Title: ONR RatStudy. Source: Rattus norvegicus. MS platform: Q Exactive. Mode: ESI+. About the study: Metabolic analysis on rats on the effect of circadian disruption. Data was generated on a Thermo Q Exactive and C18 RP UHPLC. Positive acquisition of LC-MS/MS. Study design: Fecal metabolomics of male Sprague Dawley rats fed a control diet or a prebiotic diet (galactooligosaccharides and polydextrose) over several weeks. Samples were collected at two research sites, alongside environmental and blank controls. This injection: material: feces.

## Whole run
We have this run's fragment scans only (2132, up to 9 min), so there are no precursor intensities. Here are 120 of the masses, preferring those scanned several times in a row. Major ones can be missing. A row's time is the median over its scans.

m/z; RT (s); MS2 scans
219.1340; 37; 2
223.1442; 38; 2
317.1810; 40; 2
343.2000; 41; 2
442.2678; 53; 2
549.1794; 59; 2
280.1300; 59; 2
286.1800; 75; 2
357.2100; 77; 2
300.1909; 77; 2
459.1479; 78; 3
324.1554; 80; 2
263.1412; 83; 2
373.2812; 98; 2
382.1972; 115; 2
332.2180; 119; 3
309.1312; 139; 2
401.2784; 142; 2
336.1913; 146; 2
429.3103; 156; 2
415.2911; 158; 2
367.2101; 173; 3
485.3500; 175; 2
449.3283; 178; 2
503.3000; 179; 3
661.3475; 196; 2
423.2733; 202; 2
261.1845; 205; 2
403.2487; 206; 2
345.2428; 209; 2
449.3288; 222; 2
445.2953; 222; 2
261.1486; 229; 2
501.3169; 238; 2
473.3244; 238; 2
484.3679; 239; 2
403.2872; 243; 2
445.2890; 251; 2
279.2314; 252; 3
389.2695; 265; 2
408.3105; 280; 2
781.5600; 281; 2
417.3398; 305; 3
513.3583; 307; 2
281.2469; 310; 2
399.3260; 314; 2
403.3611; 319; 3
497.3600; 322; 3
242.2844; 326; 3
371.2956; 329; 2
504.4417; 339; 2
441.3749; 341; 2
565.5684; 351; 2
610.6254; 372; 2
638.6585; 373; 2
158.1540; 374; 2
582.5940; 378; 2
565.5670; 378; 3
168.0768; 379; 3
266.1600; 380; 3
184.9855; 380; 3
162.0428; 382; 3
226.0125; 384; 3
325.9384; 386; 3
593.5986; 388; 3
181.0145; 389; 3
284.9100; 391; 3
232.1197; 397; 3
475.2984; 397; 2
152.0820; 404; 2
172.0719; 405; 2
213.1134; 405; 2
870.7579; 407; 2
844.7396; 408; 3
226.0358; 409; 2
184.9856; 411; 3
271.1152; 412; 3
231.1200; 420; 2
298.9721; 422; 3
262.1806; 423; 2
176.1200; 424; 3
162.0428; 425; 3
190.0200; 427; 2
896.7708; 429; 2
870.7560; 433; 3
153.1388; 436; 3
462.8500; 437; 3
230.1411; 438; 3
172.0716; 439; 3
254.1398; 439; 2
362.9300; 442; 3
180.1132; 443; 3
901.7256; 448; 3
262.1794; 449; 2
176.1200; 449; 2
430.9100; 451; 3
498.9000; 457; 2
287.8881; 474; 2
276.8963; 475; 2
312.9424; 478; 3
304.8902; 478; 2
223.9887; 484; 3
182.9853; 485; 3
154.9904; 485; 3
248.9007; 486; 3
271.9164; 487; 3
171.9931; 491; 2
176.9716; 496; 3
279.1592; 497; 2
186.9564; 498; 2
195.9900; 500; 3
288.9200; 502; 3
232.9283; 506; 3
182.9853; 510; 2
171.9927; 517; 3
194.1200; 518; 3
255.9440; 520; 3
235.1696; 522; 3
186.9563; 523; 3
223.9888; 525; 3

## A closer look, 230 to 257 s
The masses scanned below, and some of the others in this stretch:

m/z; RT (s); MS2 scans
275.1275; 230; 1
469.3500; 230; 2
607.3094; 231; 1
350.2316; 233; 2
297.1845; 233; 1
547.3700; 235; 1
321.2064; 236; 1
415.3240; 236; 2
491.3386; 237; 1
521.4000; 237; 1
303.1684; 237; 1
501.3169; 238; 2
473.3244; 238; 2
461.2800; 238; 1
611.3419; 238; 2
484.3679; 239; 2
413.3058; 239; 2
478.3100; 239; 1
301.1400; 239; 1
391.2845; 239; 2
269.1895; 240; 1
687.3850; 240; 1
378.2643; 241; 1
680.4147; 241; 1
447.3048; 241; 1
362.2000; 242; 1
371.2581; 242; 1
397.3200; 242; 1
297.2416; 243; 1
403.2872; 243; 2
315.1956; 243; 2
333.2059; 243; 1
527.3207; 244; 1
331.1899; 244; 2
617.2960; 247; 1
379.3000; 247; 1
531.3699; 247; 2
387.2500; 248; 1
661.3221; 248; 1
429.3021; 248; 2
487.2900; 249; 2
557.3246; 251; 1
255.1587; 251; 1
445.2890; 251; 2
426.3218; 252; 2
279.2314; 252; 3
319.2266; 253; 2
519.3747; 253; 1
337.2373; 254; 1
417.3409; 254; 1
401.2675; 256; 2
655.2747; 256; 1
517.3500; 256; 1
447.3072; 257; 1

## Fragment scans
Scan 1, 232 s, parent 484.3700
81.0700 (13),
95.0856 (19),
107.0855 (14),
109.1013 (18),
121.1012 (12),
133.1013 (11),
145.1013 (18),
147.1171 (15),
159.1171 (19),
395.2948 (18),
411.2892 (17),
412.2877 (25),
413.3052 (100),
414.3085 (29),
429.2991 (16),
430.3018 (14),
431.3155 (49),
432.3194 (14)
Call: Fragments with one fitting formula: 159.1171 C12H15+, 147.1171 C11H15+, 145.1013 C11H13+, 133.1013 C10H13+, 121.1012 C9H13+, 109.1013 C8H13+, 107.0855 C8H11+, 95.0856 C7H11+, 81.0700 C6H9+. No confident formula. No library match.

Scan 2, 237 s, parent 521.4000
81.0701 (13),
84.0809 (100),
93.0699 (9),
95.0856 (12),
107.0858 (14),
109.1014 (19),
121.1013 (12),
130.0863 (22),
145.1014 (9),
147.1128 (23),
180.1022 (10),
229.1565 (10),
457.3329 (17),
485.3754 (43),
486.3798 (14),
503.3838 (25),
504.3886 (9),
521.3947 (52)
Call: Fragments with one fitting formula: 147.1128 C6H15N2O2+, 145.1014 C11H13+, 121.1013 C9H13+, 109.1014 C8H13+, 107.0858 C8H11+, 95.0856 C7H11+, 93.0699 C7H9+, 84.0809 C5H10N+, 81.0701 C6H9+. Often a marker: 84.0809 (lysine or pipecolate immonium); isomers are possible. No confident formula. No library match.

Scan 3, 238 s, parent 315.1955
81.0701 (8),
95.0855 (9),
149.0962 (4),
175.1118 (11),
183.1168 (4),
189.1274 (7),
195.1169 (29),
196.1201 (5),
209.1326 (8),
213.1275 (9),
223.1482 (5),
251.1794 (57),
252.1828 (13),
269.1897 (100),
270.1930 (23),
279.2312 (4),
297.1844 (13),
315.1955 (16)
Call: The ion is C20H27O3+. Likely class: Prenol lipids.
Peak assignments:
- 81.0701: C6H9+
- 95.0855: C7H11+
- 149.0962: C10H13O+
- 175.1118: C12H15O+
- 183.1168: C14H15+
- 189.1274: C13H17O+
- 195.1169: C15H15+
- 209.1326: C16H17+
- 213.1275: C15H17O+
- 223.1482: C17H19+
- 251.1794: C19H23+
- 269.1897: C19H25O+
- 297.1844: C20H25O2+
- 315.1955: C20H27O3+ (precursor)

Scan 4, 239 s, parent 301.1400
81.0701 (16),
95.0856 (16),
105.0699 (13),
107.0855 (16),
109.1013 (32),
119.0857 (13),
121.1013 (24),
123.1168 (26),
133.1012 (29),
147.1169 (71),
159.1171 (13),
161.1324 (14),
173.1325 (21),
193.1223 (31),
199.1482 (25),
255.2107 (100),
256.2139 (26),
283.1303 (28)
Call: C16H22NaO4+; most likely C16H22O4 as [M+Na]+. No structure assigned.
Peak assignments:
- 81.0701: C6H9+
- 95.0856: C7H11+
- 105.0699: C8H9+
- 107.0855: C8H11+
- 109.1013: C8H13+
- 119.0857: C9H11+
- 121.1013: C9H13+
- 123.1168: C9H15+
- 133.1012: C10H13+
- 147.1169: C11H15+
- 159.1171: C12H15+
- 161.1324: C12H17+
- 173.1325: C13H17+
- 193.1223: C12H17O2+
- 199.1482: C15H19+
- 283.1303: C16H20NaO3+

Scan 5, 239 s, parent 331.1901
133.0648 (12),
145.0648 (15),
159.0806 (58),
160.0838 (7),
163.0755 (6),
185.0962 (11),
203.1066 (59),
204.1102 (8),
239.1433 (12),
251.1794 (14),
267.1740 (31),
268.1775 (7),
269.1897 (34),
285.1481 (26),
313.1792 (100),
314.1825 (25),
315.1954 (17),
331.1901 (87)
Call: The ion is C20H27O4+. Likely class: Prenol lipids.
Peak assignments:
- 133.0648: C9H9O+
- 145.0648: C10H9O+
- 159.0806: C11H11O+
- 163.0755: C10H11O2+
- 185.0962: C13H13O+
- 203.1066: C13H15O2+
- 239.1433: C17H19O+
- 251.1794: C19H23+
- 267.1740: C19H23O+
- 269.1897: C19H25O+
- 285.1481: C18H21O3+
- 313.1792: C20H25O3+
- 331.1901: C20H27O4+ (precursor)

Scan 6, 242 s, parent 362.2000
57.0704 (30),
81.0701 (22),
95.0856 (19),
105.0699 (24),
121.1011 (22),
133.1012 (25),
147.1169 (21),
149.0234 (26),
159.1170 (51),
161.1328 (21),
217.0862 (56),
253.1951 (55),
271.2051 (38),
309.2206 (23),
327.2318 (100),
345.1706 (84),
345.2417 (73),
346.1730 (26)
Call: Fragments with one fitting formula: 161.1328 C12H17+, 159.1170 C12H15+, 147.1169 C11H15+, 133.1012 C10H13+, 121.1011 C9H13+, 105.0699 C8H9+, 95.0856 C7H11+, 81.0701 C6H9+, 57.0704 C4H9+. No confident formula. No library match.

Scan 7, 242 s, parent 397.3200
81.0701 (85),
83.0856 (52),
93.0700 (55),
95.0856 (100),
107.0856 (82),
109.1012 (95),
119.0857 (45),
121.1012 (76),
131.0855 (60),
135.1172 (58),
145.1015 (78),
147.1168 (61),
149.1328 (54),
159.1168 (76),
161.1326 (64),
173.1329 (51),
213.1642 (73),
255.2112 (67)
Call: Fragments with one fitting formula: 173.1329 C13H17+, 161.1326 C12H17+, 159.1168 C12H15+, 149.1328 C11H17+, 147.1168 C11H15+, 145.1015 C11H13+, 135.1172 C10H15+, 131.0855 C10H11+, 121.1012 C9H13+, 119.0857 C9H11+, 109.1012 C8H13+, 107.0856 C8H11+, 95.0856 C7H11+, 93.0700 C7H9+, 83.0856 C6H11+, 81.0701 C6H9+. Ranked ion formulas (unconfirmed): C26H41N2O+ 0.30. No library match.

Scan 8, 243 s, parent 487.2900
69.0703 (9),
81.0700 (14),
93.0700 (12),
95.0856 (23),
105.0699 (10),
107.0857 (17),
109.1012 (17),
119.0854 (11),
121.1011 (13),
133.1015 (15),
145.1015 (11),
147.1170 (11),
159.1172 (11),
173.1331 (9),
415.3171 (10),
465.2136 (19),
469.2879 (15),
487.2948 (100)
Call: Fragments with one fitting formula: 173.1331 C13H17+, 159.1172 C12H15+, 147.1170 C11H15+, 145.1015 C11H13+, 133.1015 C10H13+, 121.1011 C9H13+, 119.0854 C9H11+, 109.1012 C8H13+, 107.0857 C8H11+, 105.0699 C8H9+, 95.0856 C7H11+, 93.0700 C7H9+, 81.0700 C6H9+, 69.0703 C5H9+. No confident formula. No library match.

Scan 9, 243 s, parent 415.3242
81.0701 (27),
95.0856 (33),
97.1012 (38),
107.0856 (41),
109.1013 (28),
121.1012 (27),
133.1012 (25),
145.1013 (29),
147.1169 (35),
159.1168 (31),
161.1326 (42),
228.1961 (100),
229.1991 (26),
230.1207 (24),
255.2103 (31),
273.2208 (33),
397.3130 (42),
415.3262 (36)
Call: Precursor loses H2O to 397.3130. Fragments with one fitting formula: 161.1326 C12H17+, 159.1168 C12H15+, 147.1169 C11H15+, 145.1013 C11H13+, 133.1012 C10H13+, 121.1012 C9H13+, 109.1013 C8H13+, 107.0856 C8H11+, 97.1012 C7H13+, 95.0856 C7H11+, 81.0701 C6H9+. No confident formula. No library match.

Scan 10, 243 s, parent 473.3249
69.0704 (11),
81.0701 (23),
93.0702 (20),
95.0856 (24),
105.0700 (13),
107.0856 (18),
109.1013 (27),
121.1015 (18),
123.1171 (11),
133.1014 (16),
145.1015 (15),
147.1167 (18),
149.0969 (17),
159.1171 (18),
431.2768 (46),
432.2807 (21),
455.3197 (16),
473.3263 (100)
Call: Precursor loses C3H6 to 431.2768. Fragments with one fitting formula: 159.1171 C12H15+, 149.0969 C10H13O+, 147.1167 C11H15+, 145.1015 C11H13+, 133.1014 C10H13+, 123.1171 C9H15+, 121.1015 C9H13+, 109.1013 C8H13+, 107.0856 C8H11+, 105.0700 C8H9+, 95.0856 C7H11+, 93.0702 C7H9+, 81.0701 C6H9+, 69.0704 C5H9+. No confident formula. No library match.

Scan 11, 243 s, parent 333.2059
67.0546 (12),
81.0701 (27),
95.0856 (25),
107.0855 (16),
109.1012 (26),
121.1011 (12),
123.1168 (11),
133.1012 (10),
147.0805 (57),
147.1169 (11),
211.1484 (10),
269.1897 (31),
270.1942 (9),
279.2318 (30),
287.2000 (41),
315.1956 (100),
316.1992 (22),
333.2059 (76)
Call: The ion is C20H29O4+.
Peak assignments:
- 67.0546: C5H7+
- 81.0701: C6H9+
- 95.0856: C7H11+
- 107.0855: C8H11+
- 109.1012: C8H13+
- 121.1011: C9H13+
- 123.1168: C9H15+
- 133.1012: C10H13+
- 147.0805: C10H11O+
- 147.1169: C11H15+
- 211.1484: C16H19+
- 269.1897: C19H25O+
- 287.2000: C19H27O2+
- 315.1956: C20H27O3+
- 333.2059: C20H29O4+ (precursor)

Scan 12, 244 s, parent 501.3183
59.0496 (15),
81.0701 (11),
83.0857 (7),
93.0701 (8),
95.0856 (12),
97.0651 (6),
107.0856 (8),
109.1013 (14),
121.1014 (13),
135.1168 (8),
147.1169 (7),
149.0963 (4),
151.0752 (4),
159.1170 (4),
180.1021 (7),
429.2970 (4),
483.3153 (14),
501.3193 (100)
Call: The ion is C30H45O6+.
Peak assignments:
- 59.0496: C3H7O+
- 81.0701: C6H9+
- 83.0857: C6H11+
- 93.0701: C7H9+
- 95.0856: C7H11+
- 97.0651: C6H9O+
- 107.0856: C8H11+
- 109.1013: C8H13+
- 121.1014: C9H13+
- 135.1168: C10H15+
- 147.1169: C11H15+
- 149.0963: C10H13O+
- 151.0752: C9H11O2+
- 159.1170: C12H15+
- 501.3193: C30H45O6+ (precursor)

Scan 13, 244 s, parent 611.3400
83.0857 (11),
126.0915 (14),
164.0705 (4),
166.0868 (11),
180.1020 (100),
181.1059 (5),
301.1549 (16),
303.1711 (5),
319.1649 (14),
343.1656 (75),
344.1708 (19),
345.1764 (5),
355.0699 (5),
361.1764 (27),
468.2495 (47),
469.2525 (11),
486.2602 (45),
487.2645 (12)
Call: C33H47N4O7+; most likely C33H46N4O7 as [M+H]+. No structure assigned. Likely class: Tetrapyrroles and derivatives.
Peak assignments:
- 83.0857: C6H11+
- 126.0915: C7H12NO+
- 164.0705: C9H10NO2+
- 166.0868: C9H12NO2+
- 180.1020: C10H14NO2+
- 301.1549: C17H21N2O3+
- 303.1711: C17H23N2O3+
- 319.1649: C17H23N2O4+
- 343.1656: C19H23N2O4+
- 361.1764: C19H25N2O5+
- 468.2495: C26H34N3O5+
- 486.2602: C26H36N3O6+

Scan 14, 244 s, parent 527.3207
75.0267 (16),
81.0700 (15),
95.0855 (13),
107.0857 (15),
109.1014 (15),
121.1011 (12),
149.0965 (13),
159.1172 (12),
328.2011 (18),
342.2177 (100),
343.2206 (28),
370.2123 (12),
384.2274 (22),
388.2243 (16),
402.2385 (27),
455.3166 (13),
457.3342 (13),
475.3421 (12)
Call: Fragments with one fitting formula: 159.1172 C12H15+, 149.0965 C10H13O+, 121.1011 C9H13+, 109.1014 C8H13+, 107.0857 C8H11+, 95.0855 C7H11+, 81.0700 C6H9+. No confident formula. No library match.

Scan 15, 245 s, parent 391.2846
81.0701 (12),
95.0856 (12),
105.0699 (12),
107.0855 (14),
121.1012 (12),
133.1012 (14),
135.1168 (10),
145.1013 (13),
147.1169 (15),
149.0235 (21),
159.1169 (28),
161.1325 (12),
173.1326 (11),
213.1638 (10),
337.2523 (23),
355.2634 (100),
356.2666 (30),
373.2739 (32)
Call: Likely cholic acid, CC(CCC(=O)O)C1CCC2C3C(O)CC4CC(O)CCC4(C)C3CC(O)C12C or a close isomer (C24H40O5, [M+H-H2O]+).
Peak assignments:
- 81.0701: C6H9+
- 95.0856: C7H11+
- 105.0699: C8H9+
- 107.0855: C8H11+
- 121.1012: C9H13+
- 133.1012: C10H13+
- 135.1168: C10H15+
- 145.1013: C11H13+
- 147.1169: C11H15+
- 149.0235: C8H5O3+
- 159.1169: C12H15+
- 161.1325: C12H17+
- 173.1326: C13H17+
- 213.1638: C16H21+
- 337.2523: C24H33O+
- 355.2634: C24H35O2+
- 373.2739: C24H37O3+
Possible structures (probability):
- cholic acid, CC(CCC(=O)O)C1CCC2C3C(O)CC4CC(O)CCC4(C)C3CC(O)C12C as [M+H-H2O]+ (35%)
- CC(CCC(=O)O)C1CCC2C3CCC4CC(O)CCC4(C)C34OC4CC12C as [M+H]+ (4%)
- 3beta-Hydroxy-11-oxo-5beta-cholan-24-oic Acid, CC(CCC(=O)O)C1CCC2C3CCC4CC(O)CCC4(C)C3C(=O)CC12C as [M+H]+ (4%)
- CC(CCC(=O)O)C1CCC2C3C(O)CC4CC(O)CCC4(C)C3C(O)CC12C as [M+H-H2O]+ (4%)
- 3alpha,12alpha,15alpha-Trihydroxy-5beta-cholan-24-oic Acid, CC(CCC(=O)O)C1CC(O)C2C3CCC4CC(O)CCC4(C)C3CC(O)C12C as [M+H-H2O]+ (4%)
- not listed (49%)

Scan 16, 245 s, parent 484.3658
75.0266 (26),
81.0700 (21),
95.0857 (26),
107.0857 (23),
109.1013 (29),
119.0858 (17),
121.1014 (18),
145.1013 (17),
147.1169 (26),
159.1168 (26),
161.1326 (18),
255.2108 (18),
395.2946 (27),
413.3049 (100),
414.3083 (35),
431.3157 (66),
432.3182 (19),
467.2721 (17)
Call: C27H50NO6+; most likely C27H46O6 as [M+NH4]+. No structure assigned. Likely class: Steroids and steroid derivatives.
Peak assignments:
- 81.0700: C6H9+
- 95.0857: C7H11+
- 107.0857: C8H11+
- 109.1013: C8H13+
- 119.0858: C9H11+
- 121.1014: C9H13+
- 145.1013: C11H13+
- 147.1169: C11H15+
- 159.1168: C12H15+
- 161.1326: C12H17+
- 255.2108: C19H27+
- 395.2946: C27H39O2+
- 413.3049: C27H41O3+
- 431.3157: C27H43O4+
Possible structures for C27H46O6 [M+NH4]+ (probability):
- CC(CCC(O)C(C)C(=O)O)C1CCC2C3C(O)CC4CC(O)CCC4(C)C3CC(O)C12C (13%)
- CC(CCCC(C)(O)C(=O)O)C1CCC2C3C(O)CC4CC(O)CCC4(C)C3CC(O)C12C (11%)
- CC(CCC(O)C(C)C(=O)O)C1C(O)CC2C3C(O)CC4CC(O)CCC4(C)C3CCC21C (3%)
- not listed (73%)

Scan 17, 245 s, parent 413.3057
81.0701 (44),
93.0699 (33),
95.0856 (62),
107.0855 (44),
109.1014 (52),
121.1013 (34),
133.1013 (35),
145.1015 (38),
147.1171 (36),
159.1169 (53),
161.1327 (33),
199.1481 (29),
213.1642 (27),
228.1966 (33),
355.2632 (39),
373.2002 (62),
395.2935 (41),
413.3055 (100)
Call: The ion is C27H41O3+. Likely class: Steroids and steroid derivatives.
Peak assignments:
- 81.0701: C6H9+
- 93.0699: C7H9+
- 95.0856: C7H11+
- 107.0855: C8H11+
- 109.1014: C8H13+
- 121.1013: C9H13+
- 133.1013: C10H13+
- 145.1015: C11H13+
- 147.1171: C11H15+
- 159.1169: C12H15+
- 161.1327: C12H17+
- 199.1481: C15H19+
- 213.1642: C16H21+
- 355.2632: C24H35O2+
- 395.2935: C27H39O2+
- 413.3055: C27H41O3+ (precursor)

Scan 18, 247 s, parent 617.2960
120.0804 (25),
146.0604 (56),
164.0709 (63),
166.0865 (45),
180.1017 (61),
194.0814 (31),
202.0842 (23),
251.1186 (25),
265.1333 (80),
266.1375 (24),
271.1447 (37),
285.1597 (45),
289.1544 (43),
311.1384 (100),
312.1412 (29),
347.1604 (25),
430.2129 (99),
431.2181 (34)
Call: C34H41N4O7+; most likely C34H40N4O7 as [M+H]+. No structure assigned.
Peak assignments:
- 120.0804: C8H10N+
- 146.0604: C9H8NO+
- 164.0709: C9H10NO2+
- 166.0865: C9H12NO2+
- 180.1017: C10H14NO2+
- 194.0814: C10H12NO3+
- 251.1186: C16H15N2O+
- 265.1333: C17H17N2O+
- 271.1447: C16H19N2O2+
- 285.1597: C17H21N2O2+
- 289.1544: C16H21N2O3+
- 311.1384: C18H19N2O3+
- 347.1604: C18H23N2O5+
- 430.2129: C26H28N3O3+
Possible structures for C34H40N4O7 [M+H]+ (probability):
- C=CC1=C(C)C(Cc2[nH]c(C3c4[nH]c(Cc5[nH]c(C=O)c(C)c5CC)c(C)c4C(O)C3C(=O)O)c(CCC(=O)O)c2C)NC1=O (in silico) (11%)
- not listed (89%)

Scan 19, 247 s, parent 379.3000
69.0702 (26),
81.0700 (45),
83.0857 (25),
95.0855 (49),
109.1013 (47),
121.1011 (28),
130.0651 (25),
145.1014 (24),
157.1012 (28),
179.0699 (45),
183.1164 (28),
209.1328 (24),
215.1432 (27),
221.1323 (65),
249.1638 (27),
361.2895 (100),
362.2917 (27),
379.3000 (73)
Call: The ion is C27H39O+.
Peak assignments:
- 69.0702: C5H9+
- 81.0700: C6H9+
- 83.0857: C6H11+
- 95.0855: C7H11+
- 109.1013: C8H13+
- 121.1011: C9H13+
- 145.1014: C11H13+
- 157.1012: C12H13+
- 183.1164: C14H15+
- 209.1328: C16H17+
- 215.1432: C15H19O+
- 221.1323: C17H17+
- 249.1638: C19H21+
- 361.2895: C27H37+
- 379.3000: C27H39O+ (precursor)

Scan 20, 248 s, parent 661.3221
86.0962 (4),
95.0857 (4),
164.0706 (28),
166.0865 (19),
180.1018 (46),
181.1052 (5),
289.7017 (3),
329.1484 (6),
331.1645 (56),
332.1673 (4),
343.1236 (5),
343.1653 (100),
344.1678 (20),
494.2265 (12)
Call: The ion is C36H45N4O8+. Likely class: Tetrapyrroles and derivatives.
Peak assignments:
- 95.0857: C7H11+
- 164.0706: C9H10NO2+
- 166.0865: C9H12NO2+
- 180.1018: C10H14NO2+
- 329.1484: C18H21N2O4+
- 331.1645: C18H23N2O4+
- 343.1653: C19H23N2O4+
- 494.2265: C27H32N3O6+

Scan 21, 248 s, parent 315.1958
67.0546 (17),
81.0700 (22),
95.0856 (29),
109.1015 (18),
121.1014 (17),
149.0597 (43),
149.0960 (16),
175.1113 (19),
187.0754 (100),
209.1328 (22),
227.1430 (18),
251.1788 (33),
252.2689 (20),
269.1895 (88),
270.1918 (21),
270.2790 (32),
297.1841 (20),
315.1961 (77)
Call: The ion is C20H27O3+.
Peak assignments:
- 67.0546: C5H7+
- 81.0700: C6H9+
- 95.0856: C7H11+
- 109.1015: C8H13+
- 121.1014: C9H13+
- 149.0597: C9H9O2+
- 149.0960: C10H13O+
- 175.1113: C12H15O+
- 187.0754: C12H11O2+
- 209.1328: C16H17+
- 227.1430: C16H19O+
- 251.1788: C19H23+
- 269.1895: C19H25O+
- 297.1841: C20H25O2+
- 315.1961: C20H27O3+ (precursor)

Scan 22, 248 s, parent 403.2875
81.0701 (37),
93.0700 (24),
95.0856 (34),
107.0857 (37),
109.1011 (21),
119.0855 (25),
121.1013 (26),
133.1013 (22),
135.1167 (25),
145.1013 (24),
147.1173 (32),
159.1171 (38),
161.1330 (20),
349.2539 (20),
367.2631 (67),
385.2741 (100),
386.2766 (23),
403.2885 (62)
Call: Fragments with one fitting formula: 161.1330 C12H17+, 159.1171 C12H15+, 147.1173 C11H15+, 145.1013 C11H13+, 135.1167 C10H15+, 133.1013 C10H13+, 121.1013 C9H13+, 119.0855 C9H11+, 109.1011 C8H13+, 107.0857 C8H11+, 95.0856 C7H11+, 93.0700 C7H9+, 81.0701 C6H9+. No confident formula. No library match.

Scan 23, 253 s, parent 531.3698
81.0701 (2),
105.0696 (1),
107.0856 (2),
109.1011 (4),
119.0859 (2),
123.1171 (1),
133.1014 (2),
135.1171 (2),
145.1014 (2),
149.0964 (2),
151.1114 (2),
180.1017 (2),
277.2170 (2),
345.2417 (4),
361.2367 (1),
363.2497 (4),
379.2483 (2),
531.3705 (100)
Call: Tentative composition C32H51O6+. A better scan would help confirm this.
Peak assignments:
- 81.0701: C6H9+
- 105.0696: C8H9+
- 107.0856: C8H11+
- 109.1011: C8H13+
- 119.0859: C9H11+
- 123.1171: C9H15+
- 133.1014: C10H13+
- 135.1171: C10H15+
- 145.1014: C11H13+
- 149.0964: C10H13O+
- 151.1114: C10H15O+
- 277.2170: C18H29O2+
- 345.2417: C22H33O3+
- 361.2367: C22H33O4+
- 379.2483: C22H35O5+
- 531.3705: C32H51O6+ (precursor)

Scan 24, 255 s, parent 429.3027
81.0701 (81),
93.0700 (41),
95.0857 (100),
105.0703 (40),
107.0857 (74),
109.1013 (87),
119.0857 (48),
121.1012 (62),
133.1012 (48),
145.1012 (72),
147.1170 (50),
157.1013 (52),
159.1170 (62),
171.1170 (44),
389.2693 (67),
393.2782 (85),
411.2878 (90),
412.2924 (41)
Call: The ion is C27H41O4+.
Peak assignments:
- 81.0701: C6H9+
- 93.0700: C7H9+
- 95.0857: C7H11+
- 105.0703: C8H9+
- 107.0857: C8H11+
- 109.1013: C8H13+
- 119.0857: C9H11+
- 121.1012: C9H13+
- 133.1012: C10H13+
- 145.1012: C11H13+
- 147.1170: C11H15+
- 157.1013: C12H13+
- 159.1170: C12H15+
- 171.1170: C13H15+
- 389.2693: C24H37O4+
- 393.2782: C27H37O2+
- 411.2878: C27H39O3+

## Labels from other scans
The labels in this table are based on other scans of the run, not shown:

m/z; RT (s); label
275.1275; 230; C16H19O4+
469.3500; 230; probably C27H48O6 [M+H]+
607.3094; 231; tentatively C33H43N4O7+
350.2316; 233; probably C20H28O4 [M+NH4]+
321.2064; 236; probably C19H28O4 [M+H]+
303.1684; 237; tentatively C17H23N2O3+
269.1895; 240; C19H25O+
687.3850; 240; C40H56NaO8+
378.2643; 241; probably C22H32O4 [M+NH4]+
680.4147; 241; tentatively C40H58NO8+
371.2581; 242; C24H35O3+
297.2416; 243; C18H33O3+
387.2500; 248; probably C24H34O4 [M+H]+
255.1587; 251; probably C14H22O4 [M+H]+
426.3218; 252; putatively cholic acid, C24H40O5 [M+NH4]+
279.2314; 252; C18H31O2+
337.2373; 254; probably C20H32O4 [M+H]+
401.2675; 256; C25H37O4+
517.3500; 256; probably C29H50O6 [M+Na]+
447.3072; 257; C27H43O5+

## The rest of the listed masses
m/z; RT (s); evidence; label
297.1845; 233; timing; probably [M+H-2H2O]+ of the molecule that gives 350.2316 (C20H28O4)
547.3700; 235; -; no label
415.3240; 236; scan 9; no label
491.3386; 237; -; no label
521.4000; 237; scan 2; no label
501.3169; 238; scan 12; C30H45O6+
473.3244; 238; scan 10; no label
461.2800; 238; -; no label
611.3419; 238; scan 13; probably C33H46N4O7 [M+H]+
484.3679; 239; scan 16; probably C27H46O6 [M+NH4]+
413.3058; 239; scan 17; C27H41O3+
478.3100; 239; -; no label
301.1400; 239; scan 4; probably C16H22O4 [M+Na]+
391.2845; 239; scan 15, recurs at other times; likely cholic acid or an isomer, C24H40O5 [M+H-H2O]+ (perhaps background, or a peak's tail)
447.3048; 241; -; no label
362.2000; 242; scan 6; no label
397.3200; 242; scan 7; no label
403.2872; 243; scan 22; no label
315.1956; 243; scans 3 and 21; C20H27O3+
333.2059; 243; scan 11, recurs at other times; C20H29O4+ (perhaps background, or a peak's tail)
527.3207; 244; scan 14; no label
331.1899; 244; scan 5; C20H27O4+
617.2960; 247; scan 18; probably C34H40N4O7 [M+H]+
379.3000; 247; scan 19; C27H39O+
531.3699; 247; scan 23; tentatively C32H51O6+
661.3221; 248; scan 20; C36H45N4O8+
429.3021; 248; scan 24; C27H41O4+
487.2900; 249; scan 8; no label
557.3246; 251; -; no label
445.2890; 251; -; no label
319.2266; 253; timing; probably [M+H-H2O]+ of the molecule that gives 337.2373 (C20H32O4)
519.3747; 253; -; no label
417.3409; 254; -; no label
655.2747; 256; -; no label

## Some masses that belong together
- At 233 s, 2 masses probably come from one molecule, C20H28O4: 350.2316 [M+NH4]+ and 297.1845 [M+H-2H2O]+.
- At 254 s, 2 masses probably come from one molecule, C20H32O4: 337.2373 [M+H]+ and 319.2266 [M+H-H2O]+.